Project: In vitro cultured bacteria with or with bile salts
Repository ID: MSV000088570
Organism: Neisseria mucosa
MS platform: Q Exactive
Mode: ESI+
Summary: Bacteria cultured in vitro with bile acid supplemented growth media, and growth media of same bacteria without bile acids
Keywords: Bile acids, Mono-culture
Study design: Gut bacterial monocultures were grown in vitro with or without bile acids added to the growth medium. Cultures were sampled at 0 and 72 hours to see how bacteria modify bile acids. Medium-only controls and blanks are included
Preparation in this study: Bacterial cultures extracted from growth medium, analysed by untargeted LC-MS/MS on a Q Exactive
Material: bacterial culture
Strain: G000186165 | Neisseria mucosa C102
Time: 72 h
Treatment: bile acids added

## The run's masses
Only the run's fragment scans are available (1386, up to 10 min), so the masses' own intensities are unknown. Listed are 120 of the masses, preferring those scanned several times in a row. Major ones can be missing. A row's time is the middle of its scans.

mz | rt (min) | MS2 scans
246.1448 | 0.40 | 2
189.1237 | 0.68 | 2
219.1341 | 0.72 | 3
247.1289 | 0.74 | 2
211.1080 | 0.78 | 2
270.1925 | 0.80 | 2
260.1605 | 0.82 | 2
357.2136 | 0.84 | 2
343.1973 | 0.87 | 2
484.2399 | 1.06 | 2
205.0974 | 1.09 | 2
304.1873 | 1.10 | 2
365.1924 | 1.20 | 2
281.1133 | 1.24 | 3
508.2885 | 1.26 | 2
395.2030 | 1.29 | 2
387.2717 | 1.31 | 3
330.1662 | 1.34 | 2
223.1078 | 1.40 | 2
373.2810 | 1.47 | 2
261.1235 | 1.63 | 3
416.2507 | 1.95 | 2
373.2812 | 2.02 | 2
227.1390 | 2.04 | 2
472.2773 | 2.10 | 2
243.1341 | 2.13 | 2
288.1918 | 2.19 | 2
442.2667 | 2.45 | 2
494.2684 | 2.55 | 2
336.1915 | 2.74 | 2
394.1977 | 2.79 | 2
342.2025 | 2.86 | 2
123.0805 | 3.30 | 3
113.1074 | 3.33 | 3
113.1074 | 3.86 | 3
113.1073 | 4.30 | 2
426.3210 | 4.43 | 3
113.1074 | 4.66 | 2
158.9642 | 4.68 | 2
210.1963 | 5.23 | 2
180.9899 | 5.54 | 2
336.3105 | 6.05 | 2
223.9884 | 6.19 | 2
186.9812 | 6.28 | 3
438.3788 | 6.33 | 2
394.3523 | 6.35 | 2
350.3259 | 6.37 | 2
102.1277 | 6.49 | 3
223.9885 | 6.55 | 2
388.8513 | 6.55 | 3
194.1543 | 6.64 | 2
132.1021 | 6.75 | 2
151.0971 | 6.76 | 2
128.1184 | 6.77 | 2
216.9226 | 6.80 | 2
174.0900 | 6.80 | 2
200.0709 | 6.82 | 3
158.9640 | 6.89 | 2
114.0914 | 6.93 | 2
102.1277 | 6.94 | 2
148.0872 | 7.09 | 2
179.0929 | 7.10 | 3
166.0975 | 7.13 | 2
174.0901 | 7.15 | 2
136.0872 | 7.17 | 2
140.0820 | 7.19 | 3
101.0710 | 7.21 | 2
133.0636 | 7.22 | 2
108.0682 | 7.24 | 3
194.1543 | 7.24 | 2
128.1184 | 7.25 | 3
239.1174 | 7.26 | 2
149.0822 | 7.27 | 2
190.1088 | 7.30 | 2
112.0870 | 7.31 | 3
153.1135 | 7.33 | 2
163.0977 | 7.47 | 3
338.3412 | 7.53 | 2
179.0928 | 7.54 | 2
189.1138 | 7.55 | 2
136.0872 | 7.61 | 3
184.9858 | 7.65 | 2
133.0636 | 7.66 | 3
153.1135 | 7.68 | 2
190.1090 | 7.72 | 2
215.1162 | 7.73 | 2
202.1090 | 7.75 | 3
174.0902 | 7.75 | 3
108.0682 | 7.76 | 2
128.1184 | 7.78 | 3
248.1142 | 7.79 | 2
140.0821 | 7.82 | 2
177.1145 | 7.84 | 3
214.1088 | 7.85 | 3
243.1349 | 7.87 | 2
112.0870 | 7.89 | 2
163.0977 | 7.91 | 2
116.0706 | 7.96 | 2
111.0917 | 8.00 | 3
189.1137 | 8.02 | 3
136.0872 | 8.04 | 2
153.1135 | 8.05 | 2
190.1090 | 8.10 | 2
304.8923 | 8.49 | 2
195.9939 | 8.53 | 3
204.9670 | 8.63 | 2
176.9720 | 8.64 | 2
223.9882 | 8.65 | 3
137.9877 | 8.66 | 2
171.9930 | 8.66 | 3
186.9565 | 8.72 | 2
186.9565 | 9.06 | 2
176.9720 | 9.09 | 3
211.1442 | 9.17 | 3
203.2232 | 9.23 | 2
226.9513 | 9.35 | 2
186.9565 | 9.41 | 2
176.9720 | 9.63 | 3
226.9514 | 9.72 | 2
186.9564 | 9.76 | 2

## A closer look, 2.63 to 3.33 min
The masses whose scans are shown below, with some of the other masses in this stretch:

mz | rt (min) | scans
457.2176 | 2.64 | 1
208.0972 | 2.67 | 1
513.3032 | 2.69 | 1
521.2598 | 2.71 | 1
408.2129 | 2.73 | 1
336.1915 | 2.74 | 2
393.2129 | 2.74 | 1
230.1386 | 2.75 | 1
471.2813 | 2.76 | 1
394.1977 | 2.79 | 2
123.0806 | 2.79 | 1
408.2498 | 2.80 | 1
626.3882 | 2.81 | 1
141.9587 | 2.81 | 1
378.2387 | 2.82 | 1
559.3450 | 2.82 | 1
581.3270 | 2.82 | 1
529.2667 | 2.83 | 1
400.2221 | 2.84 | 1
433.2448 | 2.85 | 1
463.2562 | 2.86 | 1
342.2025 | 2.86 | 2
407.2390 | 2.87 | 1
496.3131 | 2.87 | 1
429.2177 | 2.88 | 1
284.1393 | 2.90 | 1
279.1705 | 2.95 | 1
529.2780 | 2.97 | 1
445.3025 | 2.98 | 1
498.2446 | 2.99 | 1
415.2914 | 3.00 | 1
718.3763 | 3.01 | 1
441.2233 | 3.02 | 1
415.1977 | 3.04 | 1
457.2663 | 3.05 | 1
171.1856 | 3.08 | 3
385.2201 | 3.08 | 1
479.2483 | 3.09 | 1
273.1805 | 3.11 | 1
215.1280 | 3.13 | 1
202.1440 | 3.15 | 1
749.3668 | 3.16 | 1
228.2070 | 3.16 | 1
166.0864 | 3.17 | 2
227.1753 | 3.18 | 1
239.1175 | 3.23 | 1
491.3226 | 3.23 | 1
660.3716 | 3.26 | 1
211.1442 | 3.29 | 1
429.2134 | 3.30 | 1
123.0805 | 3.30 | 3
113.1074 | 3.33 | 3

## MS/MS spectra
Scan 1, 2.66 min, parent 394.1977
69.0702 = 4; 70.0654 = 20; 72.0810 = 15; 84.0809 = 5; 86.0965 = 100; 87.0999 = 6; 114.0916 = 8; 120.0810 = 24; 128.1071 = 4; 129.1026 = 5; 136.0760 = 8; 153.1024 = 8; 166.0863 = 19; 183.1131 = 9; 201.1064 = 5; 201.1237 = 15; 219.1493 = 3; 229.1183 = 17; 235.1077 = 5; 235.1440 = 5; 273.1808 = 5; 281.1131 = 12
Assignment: C19H28N3O6+; most likely C19H27N3O6 as [M+H]+. No structure assigned.
Assigned peaks:
- 70.0654: C4H8N+
- 72.0810: C4H10N+
- 84.0809: C5H10N+
- 86.0965: C5H12N+
- 114.0916: C6H12NO+
- 120.0810: C8H10N+
- 129.1026: C6H13N2O+
- 136.0760: C8H10NO+
- 153.1024: C8H13N2O+
- 166.0863: C9H12NO2+
- 183.1131: C9H15N2O2+
- 201.1237: C9H17N2O3+ (loss of C10H11NO3)
- 229.1183: C10H17N2O4+ (loss of C9H11NO2)
- 235.1077: C12H15N2O3+ (loss of C7H13NO3)
- 235.1440: C13H19N2O2+ (loss of C6H9NO4)
- 273.1808: C13H25N2O4+ (loss of C6H3NO2)
- 281.1131: C13H17N2O5+ (loss of C6H11NO)
Chance of each structure for C19H27N3O6 [M+H]+:
- Ile-Asp-Phe, CCC(C)C(N)C(=O)NC(CC(=O)O)C(=O)NC(Cc1ccccc1)C(=O)O: 0.20
- Leu-Asp-Phe, CC(C)CC(N)C(=O)NC(CC(=O)O)C(=O)NC(Cc1ccccc1)C(=O)O: 0.11
- other: 0.69

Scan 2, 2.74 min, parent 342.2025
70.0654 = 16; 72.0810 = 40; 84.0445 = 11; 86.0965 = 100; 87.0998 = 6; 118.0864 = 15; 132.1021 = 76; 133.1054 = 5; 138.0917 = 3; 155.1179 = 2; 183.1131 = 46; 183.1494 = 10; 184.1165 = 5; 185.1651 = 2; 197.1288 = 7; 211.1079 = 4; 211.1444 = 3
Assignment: C16H28N3O5+; most likely C16H27N3O5 as [M+H]+. No structure assigned. Class: Carboxylic acids and derivatives.
Assigned peaks:
- 70.0654: C4H8N+
- 72.0810: C4H10N+
- 84.0445: C4H6NO+
- 86.0965: C5H12N+
- 118.0864: C5H12NO2+
- 132.1021: C6H14NO2+
- 183.1131: C9H15N2O2+ (loss of C7H13NO3)
- 183.1494: C10H19N2O+ (loss of C6H9NO4)
- 197.1288: C10H17N2O2+ (loss of C6H11NO3)
- 211.1079: C10H15N2O3+ (loss of C6H13NO2)
Chance of each structure for C16H27N3O5 [M+H]+:
- CC(C)CC(NC(=O)C(NC(=O)C1CCC(=O)N1)C(C)C)C(=O)O (in silico): 0.09
- CCC(C)C(NC(=O)C(NC(=O)C1CCC(=O)N1)C(C)C)C(=O)O (in silico): 0.04
- other: 0.87

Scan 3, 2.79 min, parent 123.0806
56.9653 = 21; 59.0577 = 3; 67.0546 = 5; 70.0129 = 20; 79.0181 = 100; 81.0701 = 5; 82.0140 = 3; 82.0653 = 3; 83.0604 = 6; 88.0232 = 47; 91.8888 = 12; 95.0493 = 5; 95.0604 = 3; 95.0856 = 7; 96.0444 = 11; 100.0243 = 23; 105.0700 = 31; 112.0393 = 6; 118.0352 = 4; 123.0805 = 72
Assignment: C8H11O+; most likely C8H10O as [M+H]+. No structure assigned.

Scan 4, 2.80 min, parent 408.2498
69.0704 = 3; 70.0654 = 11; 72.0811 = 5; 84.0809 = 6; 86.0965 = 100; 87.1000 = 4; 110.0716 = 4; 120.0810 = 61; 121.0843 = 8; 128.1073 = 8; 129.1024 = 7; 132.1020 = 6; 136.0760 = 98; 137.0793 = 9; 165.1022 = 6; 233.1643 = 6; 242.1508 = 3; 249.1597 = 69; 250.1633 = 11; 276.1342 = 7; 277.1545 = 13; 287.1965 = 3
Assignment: Tentatively Tyr-Leu-Ile, CCC(C)C(NC(=O)C(CC(C)C)NC(=O)C(N)Cc1ccc(O)cc1)C(=O)O or a related isomer (C21H33N3O5, [M+H]+).
Assigned peaks:
- 70.0654: C4H8N+
- 72.0811: C4H10N+
- 84.0809: C5H10N+
- 86.0965: C5H12N+
- 120.0810: C8H10N+
- 128.1073: C7H14NO+
- 129.1024: C6H13N2O+
- 132.1020: C6H14NO2+
- 136.0760: C8H10NO+
- 165.1022: C9H13N2O+
- 233.1643: C14H21N2O+ (loss of C7H13NO4)
- 249.1597: C14H21N2O2+ (loss of C7H13NO3)
- 276.1342: C14H18N3O3+ (loss of C7H16O2)
- 277.1545: C15H21N2O3+ (loss of C6H13NO2)

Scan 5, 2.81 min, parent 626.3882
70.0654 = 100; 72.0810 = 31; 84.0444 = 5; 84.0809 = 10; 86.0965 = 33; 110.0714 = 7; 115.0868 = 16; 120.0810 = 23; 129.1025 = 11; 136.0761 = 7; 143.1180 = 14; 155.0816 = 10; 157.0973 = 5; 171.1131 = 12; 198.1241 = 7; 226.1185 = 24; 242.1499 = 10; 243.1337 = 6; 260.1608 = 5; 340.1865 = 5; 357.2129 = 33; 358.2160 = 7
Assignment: Ion formula probably C29H52N7O8+.
Assigned peaks:
- 70.0654: C4H8N+
- 72.0810: C4H10N+
- 84.0444: C4H6NO+
- 84.0809: C5H10N+
- 86.0965: C5H12N+
- 110.0714: C5H8N3+
- 115.0868: C5H11N2O+
- 120.0810: C8H10N+
- 129.1025: C6H13N2O+
- 136.0761: C8H10NO+
- 143.1180: C7H15N2O+
- 155.0816: C7H11N2O2+
- 157.0973: C7H13N2O2+
- 171.1131: C8H15N2O2+
- 198.1241: C9H16N3O2+
- 226.1185: C10H16N3O3+
- 242.1499: C11H20N3O3+
- 243.1337: C11H19N2O4+
- 340.1865: C16H26N3O5+
- 357.2129: C16H29N4O5+

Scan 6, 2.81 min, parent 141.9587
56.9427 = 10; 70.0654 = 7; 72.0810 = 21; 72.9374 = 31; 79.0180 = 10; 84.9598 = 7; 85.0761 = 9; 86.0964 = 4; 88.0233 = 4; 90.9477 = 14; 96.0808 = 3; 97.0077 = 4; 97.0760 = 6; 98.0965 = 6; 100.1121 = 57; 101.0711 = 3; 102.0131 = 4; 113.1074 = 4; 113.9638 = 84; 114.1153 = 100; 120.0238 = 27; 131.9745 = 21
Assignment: Likely inorganic or metal-containing ion.

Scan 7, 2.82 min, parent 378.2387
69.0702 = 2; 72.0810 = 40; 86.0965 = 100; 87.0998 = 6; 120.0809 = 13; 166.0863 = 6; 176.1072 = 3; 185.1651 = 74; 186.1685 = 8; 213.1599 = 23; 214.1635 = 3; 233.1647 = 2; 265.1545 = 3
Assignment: C20H32N3O4+; most likely C20H31N3O4 as [M+H]+. No structure assigned. Class: Polypeptides.
Assigned peaks:
- 72.0810: C4H10N+
- 86.0965: C5H12N+
- 120.0809: C8H10N+
- 166.0863: C9H12NO2+
- 185.1651: C10H21N2O+ (loss of C10H11NO3)
- 213.1599: C11H21N2O2+ (loss of C9H11NO2)
Chance of each structure for C20H31N3O4 [M+H]+:
- Val-Leu-Phe, CC(C)CC(NC(=O)C(N)C(C)C)C(=O)NC(Cc1ccccc1)C(=O)O: 0.19
- Val-Ile-Phe, CCC(C)C(NC(=O)C(N)C(C)C)C(=O)NC(Cc1ccccc1)C(=O)O: 0.08
- other: 0.73

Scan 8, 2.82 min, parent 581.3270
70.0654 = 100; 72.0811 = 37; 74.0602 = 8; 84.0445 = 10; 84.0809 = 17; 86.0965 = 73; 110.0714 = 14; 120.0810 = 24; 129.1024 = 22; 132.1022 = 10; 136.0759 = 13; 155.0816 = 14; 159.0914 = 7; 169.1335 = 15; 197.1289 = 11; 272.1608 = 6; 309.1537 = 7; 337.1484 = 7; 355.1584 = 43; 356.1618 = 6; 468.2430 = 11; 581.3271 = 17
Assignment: C25H46N6NaO8+; most likely C25H46N6O8 as [M+Na]+. No structure assigned. Another ion of the same compound would help confirm this.
Assigned peaks:
- 70.0654: C4H8N+
- 72.0811: C4H10N+
- 74.0602: C3H8NO+
- 84.0445: C4H6NO+
- 84.0809: C5H10N+
- 86.0965: C5H12N+
- 110.0714: C5H8N3+
- 120.0810: C8H10N+
- 129.1024: C6H13N2O+
- 132.1022: C6H14NO2+
- 136.0759: C8H10NO+
- 155.0816: C7H11N2O2+
- 159.0914: C10H11N2+
- 169.1335: C9H17N2O+
- 197.1289: C10H17N2O2+
- 272.1608: C12H22N3O4+
- 468.2430: C19H35N5NaO7+ (loss of C6H11NO)
- 581.3271: C25H46N6NaO8+ (precursor)

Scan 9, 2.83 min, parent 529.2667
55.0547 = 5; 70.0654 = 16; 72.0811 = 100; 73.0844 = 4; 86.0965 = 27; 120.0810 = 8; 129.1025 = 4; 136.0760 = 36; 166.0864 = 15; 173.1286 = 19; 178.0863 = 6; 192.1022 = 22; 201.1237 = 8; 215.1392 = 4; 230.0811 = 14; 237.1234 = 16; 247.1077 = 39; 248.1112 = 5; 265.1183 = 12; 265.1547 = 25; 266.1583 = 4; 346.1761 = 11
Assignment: Ion formula probably C27H37N4O7+. The call may need more than this one scan.
Assigned peaks:
- 55.0547: C4H7+
- 70.0654: C4H8N+
- 72.0811: C4H10N+
- 86.0965: C5H12N+
- 120.0810: C8H10N+
- 136.0760: C8H10NO+
- 166.0864: C9H12NO2+
- 173.1286: C8H17N2O2+
- 178.0863: C10H12NO2+
- 192.1022: C11H14NO2+
- 201.1237: C9H17N2O3+
- 230.0811: C13H12NO3+
- 237.1234: C12H17N2O3+
- 247.1077: C13H15N2O3+
- 265.1183: C13H17N2O4+
- 265.1547: C14H21N2O3+
- 346.1761: C18H24N3O4+ (loss of C9H13NO3)

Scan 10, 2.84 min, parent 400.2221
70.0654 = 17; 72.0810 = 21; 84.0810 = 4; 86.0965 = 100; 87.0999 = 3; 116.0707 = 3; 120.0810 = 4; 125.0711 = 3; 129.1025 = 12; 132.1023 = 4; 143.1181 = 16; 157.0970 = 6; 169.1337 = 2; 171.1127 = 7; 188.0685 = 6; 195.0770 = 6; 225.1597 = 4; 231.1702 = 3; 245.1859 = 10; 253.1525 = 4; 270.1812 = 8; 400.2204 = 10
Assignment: Appears at about the same time as scan 7, and together they fit one molecule, C20H31N3O4, as [M+H]+ there and [M+Na]+ here. That would make the ion C20H31N3NaO4+.
Assigned peaks:
- 70.0654: C4H8N+
- 72.0810: C4H10N+
- 86.0965: C5H12N+
- 120.0810: C8H10N+
- 129.1025: C6H13N2O+
- 132.1023: C6H14NO2+
- 143.1181: C7H15N2O+
- 157.0970: C7H13N2O2+
- 171.1127: C8H15N2O2+
- 188.0685: C9H11NNaO2+
- 195.0770: C9H11N2O3+
- 245.1859: C12H25N2O3+ (loss of C8H6NNaO)
- 253.1525: C11H22N2NaO3+ (loss of C9H9NO)
- 270.1812: C13H24N3O3+ (loss of C7H7NaO)
- 400.2204: C20H31N3NaO4+ (precursor)

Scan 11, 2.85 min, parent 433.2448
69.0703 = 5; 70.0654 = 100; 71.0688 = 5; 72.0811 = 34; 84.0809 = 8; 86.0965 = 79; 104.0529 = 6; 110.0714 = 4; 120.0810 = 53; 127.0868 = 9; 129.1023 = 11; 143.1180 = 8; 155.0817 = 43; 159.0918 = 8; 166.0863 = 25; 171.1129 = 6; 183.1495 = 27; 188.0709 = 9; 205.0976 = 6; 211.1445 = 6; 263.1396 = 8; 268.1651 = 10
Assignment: Ion formula probably C22H33N4O5+.
Assigned peaks:
- 69.0703: C5H9+
- 70.0654: C4H8N+
- 72.0811: C4H10N+
- 84.0809: C5H10N+
- 86.0965: C5H12N+
- 110.0714: C5H8N3+
- 120.0810: C8H10N+
- 127.0868: C6H11N2O+
- 129.1023: C6H13N2O+
- 143.1180: C7H15N2O+
- 155.0817: C7H11N2O2+
- 159.0918: C10H11N2+
- 166.0863: C9H12NO2+
- 171.1129: C8H15N2O2+
- 183.1495: C10H19N2O+
- 188.0709: C11H10NO2+
- 205.0976: C11H13N2O2+
- 211.1445: C11H19N2O2+
- 263.1396: C14H19N2O3+ (loss of C8H14N2O2)
- 268.1651: C13H22N3O3+ (loss of C9H11NO2)

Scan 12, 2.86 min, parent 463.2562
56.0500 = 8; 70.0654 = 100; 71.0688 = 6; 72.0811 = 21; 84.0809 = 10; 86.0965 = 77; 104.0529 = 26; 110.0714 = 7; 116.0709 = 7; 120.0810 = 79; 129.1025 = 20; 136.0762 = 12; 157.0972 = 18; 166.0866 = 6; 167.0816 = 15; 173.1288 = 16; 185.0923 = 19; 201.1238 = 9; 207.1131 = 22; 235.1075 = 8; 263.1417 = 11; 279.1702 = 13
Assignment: Ion formula probably C23H35N4O6+.
Assigned peaks:
- 56.0500: C3H6N+
- 70.0654: C4H8N+
- 72.0811: C4H10N+
- 84.0809: C5H10N+
- 86.0965: C5H12N+
- 110.0714: C5H8N3+
- 116.0709: C5H10NO2+
- 120.0810: C8H10N+
- 129.1025: C6H13N2O+
- 136.0762: C8H10NO+
- 157.0972: C7H13N2O2+
- 166.0866: C9H12NO2+
- 167.0816: C8H11N2O2+
- 173.1288: C8H17N2O2+
- 185.0923: C8H13N2O3+
- 201.1238: C9H17N2O3+
- 207.1131: C11H15N2O2+
- 235.1075: C12H15N2O3+
- 279.1702: C15H23N2O3+ (loss of C8H12N2O3)

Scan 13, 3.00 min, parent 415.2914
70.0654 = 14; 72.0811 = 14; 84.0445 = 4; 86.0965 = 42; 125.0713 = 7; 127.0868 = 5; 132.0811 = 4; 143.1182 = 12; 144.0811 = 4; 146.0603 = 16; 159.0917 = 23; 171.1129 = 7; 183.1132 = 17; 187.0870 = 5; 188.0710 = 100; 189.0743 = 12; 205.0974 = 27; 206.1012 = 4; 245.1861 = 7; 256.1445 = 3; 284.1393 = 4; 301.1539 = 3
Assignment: C20H39N4O5+; most likely C20H38N4O5 as [M+H]+. No structure assigned. A better scan would help confirm this.
Assigned peaks:
- 70.0654: C4H8N+
- 72.0811: C4H10N+
- 84.0445: C4H6NO+
- 86.0965: C5H12N+
- 125.0713: C6H9N2O+
- 127.0868: C6H11N2O+
- 132.0811: C9H10N+
- 143.1182: C7H15N2O+
- 146.0603: C9H8NO+
- 159.0917: C10H11N2+
- 171.1129: C8H15N2O2+
- 183.1132: C9H15N2O2+
- 187.0870: C11H11N2O+
- 188.0710: C11H10NO2+
- 205.0974: C11H13N2O2+
- 245.1861: C12H25N2O3+ (loss of C8H14N2O2)

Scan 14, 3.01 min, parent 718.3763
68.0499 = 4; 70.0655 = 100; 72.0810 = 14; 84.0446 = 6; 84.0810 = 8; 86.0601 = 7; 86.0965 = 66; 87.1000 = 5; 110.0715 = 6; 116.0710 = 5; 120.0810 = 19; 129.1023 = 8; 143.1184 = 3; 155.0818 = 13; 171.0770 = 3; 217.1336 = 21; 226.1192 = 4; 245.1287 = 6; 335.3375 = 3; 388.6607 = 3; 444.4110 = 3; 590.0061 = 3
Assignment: By mass alone: 155.0818 C7H11N2O2+, 129.1023 C6H13N2O+, 120.0810 C8H10N+, 116.0710 C5H10NO2+, 110.0715 C5H8N3+, 86.0965 C5H12N+, 86.0601 C4H8NO+, 84.0810 C5H10N+, 84.0446 C4H6NO+, 72.0810 C4H10N+, 70.0655 C4H8N+. Formula: undetermined. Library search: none.

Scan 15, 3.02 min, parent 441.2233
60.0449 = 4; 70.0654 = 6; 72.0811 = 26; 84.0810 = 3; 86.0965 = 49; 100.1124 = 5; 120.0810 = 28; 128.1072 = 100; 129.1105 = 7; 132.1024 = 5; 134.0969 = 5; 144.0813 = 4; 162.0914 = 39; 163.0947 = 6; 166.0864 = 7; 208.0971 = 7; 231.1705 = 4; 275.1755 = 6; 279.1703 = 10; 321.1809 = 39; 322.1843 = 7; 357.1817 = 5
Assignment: C21H33N2O8+; most likely C21H32N2O8 as [M+H]+. No structure assigned. Class: Carboxylic acids and derivatives.
Assigned peaks:
- 70.0654: C4H8N+
- 72.0811: C4H10N+
- 86.0965: C5H12N+
- 100.1124: C6H14N+
- 120.0810: C8H10N+
- 128.1072: C7H14NO+
- 132.1024: C6H14NO2+
- 134.0969: C9H12N+
- 144.0813: C10H10N+
- 162.0914: C10H12NO+
- 166.0864: C9H12NO2+
- 208.0971: C11H14NO3+
- 231.1705: C11H23N2O3+
- 275.1755: C16H23N2O2+ (loss of C5H10O6)
- 279.1703: C15H23N2O3+ (loss of C6H10O5)
- 321.1809: C17H25N2O4+ (loss of C4H8O4)
- 357.1817: C20H25N2O4+
Chance of each structure for C21H32N2O8 [M+H]+:
- CC(C)CC(NC1OC(CO)C(O)C(O)C1O)C(=O)NC(Cc1ccccc1)C(=O)O (in silico): 0.11
- other: 0.89

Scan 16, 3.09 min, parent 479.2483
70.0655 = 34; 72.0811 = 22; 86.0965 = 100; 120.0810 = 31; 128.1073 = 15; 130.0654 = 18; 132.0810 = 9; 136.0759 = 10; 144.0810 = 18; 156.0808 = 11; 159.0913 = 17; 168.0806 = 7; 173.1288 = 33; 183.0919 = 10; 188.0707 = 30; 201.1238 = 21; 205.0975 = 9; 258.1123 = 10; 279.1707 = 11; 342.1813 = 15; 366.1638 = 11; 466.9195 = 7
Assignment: C21H36N4NaO7+; most likely C21H36N4O7 as [M+Na]+. No structure assigned. Another ion of the same compound would help confirm this.
Assigned peaks:
- 70.0655: C4H8N+
- 72.0811: C4H10N+
- 86.0965: C5H12N+
- 120.0810: C8H10N+
- 128.1073: C7H14NO+
- 130.0654: C9H8N+
- 132.0810: C9H10N+
- 136.0759: C8H10NO+
- 144.0810: C10H10N+
- 156.0808: C11H10N+
- 159.0913: C10H11N2+
- 168.0806: C12H10N+
- 173.1288: C8H17N2O2+
- 183.0919: C12H11N2+
- 188.0707: C11H10NO2+
- 201.1238: C9H17N2O3+
- 205.0975: C11H13N2O2+
- 258.1123: C15H16NO3+
- 279.1707: C15H23N2O3+
- 342.1813: C19H24N3O3+
- 366.1638: C15H25N3NaO6+ (loss of C6H11NO)

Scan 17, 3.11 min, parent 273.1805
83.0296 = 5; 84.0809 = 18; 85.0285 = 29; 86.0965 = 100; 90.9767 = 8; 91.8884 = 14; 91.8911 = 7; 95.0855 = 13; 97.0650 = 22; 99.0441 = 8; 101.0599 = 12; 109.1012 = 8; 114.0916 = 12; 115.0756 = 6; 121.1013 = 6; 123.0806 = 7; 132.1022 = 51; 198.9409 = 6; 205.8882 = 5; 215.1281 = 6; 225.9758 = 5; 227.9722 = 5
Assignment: Ion formula probably C13H25N2O4+. Class: Carboxylic acids and derivatives.
Assigned peaks:
- 84.0809: C5H10N+ (loss of C8H15NO4)
- 85.0285: C4H5O2+ (loss of C9H20N2O2)
- 86.0965: C5H12N+ (loss of C8H13NO4)
- 95.0855: C7H11+ (loss of C6H14N2O4)
- 97.0650: C6H9O+ (loss of C7H16N2O3)
- 99.0441: C5H7O2+ (loss of C8H18N2O2)
- 101.0599: C5H9O2+ (loss of C8H16N2O2)
- 109.1012: C8H13+ (loss of C5H12N2O4)
- 114.0916: C6H12NO+ (loss of C7H13NO3)
- 115.0756: C6H11O2+ (loss of C7H14N2O2)
- 121.1013: C9H13+ (loss of C4H12N2O4)
- 123.0806: C8H11O+ (loss of C5H14N2O3)
- 132.1022: C6H14NO2+ (loss of C7H11NO2)
- 215.1281: C11H19O4+ (loss of C2H6N2)

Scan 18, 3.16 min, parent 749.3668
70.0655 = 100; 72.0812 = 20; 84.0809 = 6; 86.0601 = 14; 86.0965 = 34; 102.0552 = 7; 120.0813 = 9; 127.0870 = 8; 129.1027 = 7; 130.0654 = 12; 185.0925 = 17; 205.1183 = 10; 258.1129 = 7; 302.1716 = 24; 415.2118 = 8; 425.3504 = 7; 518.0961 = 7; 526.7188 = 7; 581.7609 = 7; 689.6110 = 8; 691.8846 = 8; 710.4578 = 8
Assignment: Ion formula probably C42H49N6O7+. A better scan would help confirm this.
Assigned peaks:
- 70.0655: C4H8N+
- 72.0812: C4H10N+
- 84.0809: C5H10N+
- 86.0601: C4H8NO+
- 86.0965: C5H12N+
- 102.0552: C4H8NO2+
- 120.0813: C8H10N+
- 127.0870: C6H11N2O+
- 129.1027: C6H13N2O+
- 130.0654: C9H8N+
- 185.0925: C8H13N2O3+
- 205.1183: C8H17N2O4+
- 258.1129: C15H16NO3+
- 302.1716: C13H24N3O5+

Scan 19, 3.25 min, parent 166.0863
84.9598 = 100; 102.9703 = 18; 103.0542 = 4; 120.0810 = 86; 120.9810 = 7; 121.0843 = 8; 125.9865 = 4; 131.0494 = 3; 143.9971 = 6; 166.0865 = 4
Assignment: The ion is C9H12NO2+. A better scan would help confirm this. Much of the strong signal is not assigned to this ion.

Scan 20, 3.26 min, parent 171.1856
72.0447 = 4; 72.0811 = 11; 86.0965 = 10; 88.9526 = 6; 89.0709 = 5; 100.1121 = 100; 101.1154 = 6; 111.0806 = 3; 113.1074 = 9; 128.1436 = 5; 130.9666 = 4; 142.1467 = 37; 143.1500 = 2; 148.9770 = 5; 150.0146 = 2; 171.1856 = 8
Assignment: C10H23N2+; most likely C10H22N2 as [M+H]+. No structure assigned.
Assigned peaks:
- 72.0811: C4H10N+ (loss of C6H13N)
- 86.0965: C5H12N+ (loss of C5H11N)
- 100.1121: C6H14N+ (loss of C4H9N)
- 113.1074: C6H13N2+ (loss of C4H10)
- 128.1436: C8H18N+ (loss of C2H5N)
- 171.1856: C10H23N2+ (precursor)
Chance of each structure for C10H22N2 [M+H]+:
- N,N,N',N'-tetraethylethene-1,2-diamine, CCN(C=CN(CC)CC)CC: 0.17
- other: 0.83

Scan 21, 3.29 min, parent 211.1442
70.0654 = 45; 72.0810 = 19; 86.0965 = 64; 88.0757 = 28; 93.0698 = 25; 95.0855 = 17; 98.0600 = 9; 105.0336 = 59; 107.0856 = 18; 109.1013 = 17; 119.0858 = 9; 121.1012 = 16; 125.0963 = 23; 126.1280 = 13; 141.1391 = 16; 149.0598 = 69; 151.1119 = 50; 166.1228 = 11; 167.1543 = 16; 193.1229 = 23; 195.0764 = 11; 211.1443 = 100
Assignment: Ion formula probably C11H19N2O2+.
Assigned peaks:
- 70.0654: C4H8N+ (loss of C7H11NO2)
- 72.0810: C4H10N+ (loss of C7H9NO2)
- 86.0965: C5H12N+ (loss of C6H7NO2)
- 88.0757: C4H10NO+ (loss of C7H9NO)
- 93.0698: C7H9+ (loss of C4H10N2O2)
- 95.0855: C7H11+ (loss of C4H8N2O2)
- 98.0600: C5H8NO+ (loss of C6H11NO)
- 105.0336: C7H5O+
- 107.0856: C8H11+ (loss of C3H8N2O2)
- 109.1013: C8H13+ (loss of C3H6N2O2)
- 119.0858: C9H11+ (loss of C2H8N2O2)
- 121.1012: C9H13+ (loss of C2H6N2O2)
- 125.0963: C8H13O+ (loss of C3H6N2O)
- 126.1280: C8H16N+ (loss of C3H3NO2)
- 141.1391: C8H17N2+ (loss of C3H2O2)
- 151.1119: C10H15O+ (loss of CH4N2O)
- 166.1228: C10H16NO+ (loss of CH3NO)
- 167.1543: C10H19N2+ (loss of CO2)
- 211.1443: C11H19N2O2+ (precursor)

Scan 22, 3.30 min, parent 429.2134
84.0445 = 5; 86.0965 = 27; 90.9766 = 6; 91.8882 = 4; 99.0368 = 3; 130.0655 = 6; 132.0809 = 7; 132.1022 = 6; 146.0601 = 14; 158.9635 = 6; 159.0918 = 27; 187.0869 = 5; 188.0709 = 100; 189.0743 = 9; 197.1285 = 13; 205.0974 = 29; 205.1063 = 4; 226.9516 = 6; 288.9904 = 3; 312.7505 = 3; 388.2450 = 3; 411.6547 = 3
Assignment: C22H29N4O5+; most likely C22H28N4O5 as [M+H]+. No structure assigned.
Assigned peaks:
- 84.0445: C4H6NO+
- 86.0965: C5H12N+
- 130.0655: C9H8N+
- 132.0809: C9H10N+
- 132.1022: C6H14NO2+
- 146.0601: C9H8NO+
- 159.0918: C10H11N2+
- 187.0869: C11H11N2O+
- 188.0709: C11H10NO2+
- 197.1285: C10H17N2O2+
- 205.0974: C11H13N2O2+
Chance of each structure:
- CC(C)CC(NC(=O)C1CCC(=O)N1)C(=O)NC(Cc1c[nH]c2ccccc12)C(=O)O as [M+H]+ (in silico): 0.07
- CC(C)CC(NC(=O)C(N)CCC(=O)O)C(=O)NC(Cc1c[nH]c2ccccc12)C(=O)O as [M+H-H2O]+: 0.04
- other: 0.89

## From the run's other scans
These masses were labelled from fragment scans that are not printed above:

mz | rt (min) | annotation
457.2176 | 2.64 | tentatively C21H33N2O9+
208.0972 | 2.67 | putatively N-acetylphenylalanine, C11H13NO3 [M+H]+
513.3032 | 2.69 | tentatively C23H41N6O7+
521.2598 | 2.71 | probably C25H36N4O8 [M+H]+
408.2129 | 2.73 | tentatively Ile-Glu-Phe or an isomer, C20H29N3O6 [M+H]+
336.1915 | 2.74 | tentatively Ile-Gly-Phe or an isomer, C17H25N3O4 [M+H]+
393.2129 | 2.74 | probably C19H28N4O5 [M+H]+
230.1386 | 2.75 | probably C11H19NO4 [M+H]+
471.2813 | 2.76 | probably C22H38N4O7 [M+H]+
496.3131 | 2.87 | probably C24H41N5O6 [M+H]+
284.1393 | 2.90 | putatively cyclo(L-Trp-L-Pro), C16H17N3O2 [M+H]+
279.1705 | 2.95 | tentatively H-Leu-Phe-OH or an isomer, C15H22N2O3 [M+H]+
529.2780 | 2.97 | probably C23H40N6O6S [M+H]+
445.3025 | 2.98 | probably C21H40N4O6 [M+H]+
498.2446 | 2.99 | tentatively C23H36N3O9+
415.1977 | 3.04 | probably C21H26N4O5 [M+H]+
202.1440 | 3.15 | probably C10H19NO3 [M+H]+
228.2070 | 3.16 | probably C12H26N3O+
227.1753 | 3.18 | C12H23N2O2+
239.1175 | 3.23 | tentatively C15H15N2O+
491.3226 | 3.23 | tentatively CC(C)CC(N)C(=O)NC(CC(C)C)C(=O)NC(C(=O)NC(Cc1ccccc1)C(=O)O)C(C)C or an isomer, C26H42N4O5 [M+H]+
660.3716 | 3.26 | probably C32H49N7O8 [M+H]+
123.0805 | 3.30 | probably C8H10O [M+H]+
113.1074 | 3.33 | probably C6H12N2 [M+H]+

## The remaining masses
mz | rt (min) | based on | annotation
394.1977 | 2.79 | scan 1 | probably C19H27N3O6 [M+H]+
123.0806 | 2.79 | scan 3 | probably C8H10O [M+H]+
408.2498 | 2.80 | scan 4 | tentatively Tyr-Leu-Ile or an isomer, C21H33N3O5 [M+H]+
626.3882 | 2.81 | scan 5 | tentatively C29H52N7O8+
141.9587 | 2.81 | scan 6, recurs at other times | probably an inorganic or metal-containing ion (perhaps background, or a peak's tail)
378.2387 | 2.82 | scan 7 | probably C20H31N3O4 [M+H]+
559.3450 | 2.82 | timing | probably [M+H]+ of the molecule that gives 581.3270 (C25H46N6O8)
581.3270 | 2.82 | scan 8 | probably C25H46N6O8 [M+Na]+
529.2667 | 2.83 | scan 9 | tentatively C27H37N4O7+
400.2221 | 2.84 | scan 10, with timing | probably [M+Na]+ of the molecule that gives 378.2387 (C20H31N3O4)
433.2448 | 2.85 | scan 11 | tentatively C22H33N4O5+
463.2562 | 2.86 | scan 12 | tentatively C23H35N4O6+
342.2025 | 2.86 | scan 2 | probably C16H27N3O5 [M+H]+
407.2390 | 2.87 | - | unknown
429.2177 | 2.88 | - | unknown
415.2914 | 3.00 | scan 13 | probably C20H38N4O5 [M+H]+
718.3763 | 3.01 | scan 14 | unknown
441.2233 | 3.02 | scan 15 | probably C21H32N2O8 [M+H]+
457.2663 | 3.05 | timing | probably [M+H]+ of the molecule that gives 479.2483 (C21H36N4O7)
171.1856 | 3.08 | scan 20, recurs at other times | probably C10H22N2 [M+H]+ (perhaps background, or a peak's tail)
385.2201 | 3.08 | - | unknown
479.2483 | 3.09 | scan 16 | probably C21H36N4O7 [M+Na]+
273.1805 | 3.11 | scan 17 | tentatively C13H25N2O4+
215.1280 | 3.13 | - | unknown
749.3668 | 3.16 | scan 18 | tentatively C42H49N6O7+
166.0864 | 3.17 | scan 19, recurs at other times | probably C9H12NO2+ (the spectrum may be mixed) (perhaps background, or a peak's tail)
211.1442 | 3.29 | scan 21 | tentatively C11H19N2O2+
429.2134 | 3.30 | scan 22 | probably C22H28N4O5 [M+H]+

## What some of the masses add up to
- At 2.82 min, 2 masses probably come from one molecule, C20H31N3O4: 378.2387 [M+H]+ and 400.2221 [M+Na]+.
- At 2.82 min, 2 masses probably come from one molecule, C25H46N6O8: 581.3270 [M+Na]+ and 559.3450 [M+H]+.
- At 3.09 min, 2 masses probably come from one molecule, C21H36N4O7: 479.2483 [M+Na]+ and 457.2663 [M+H]+.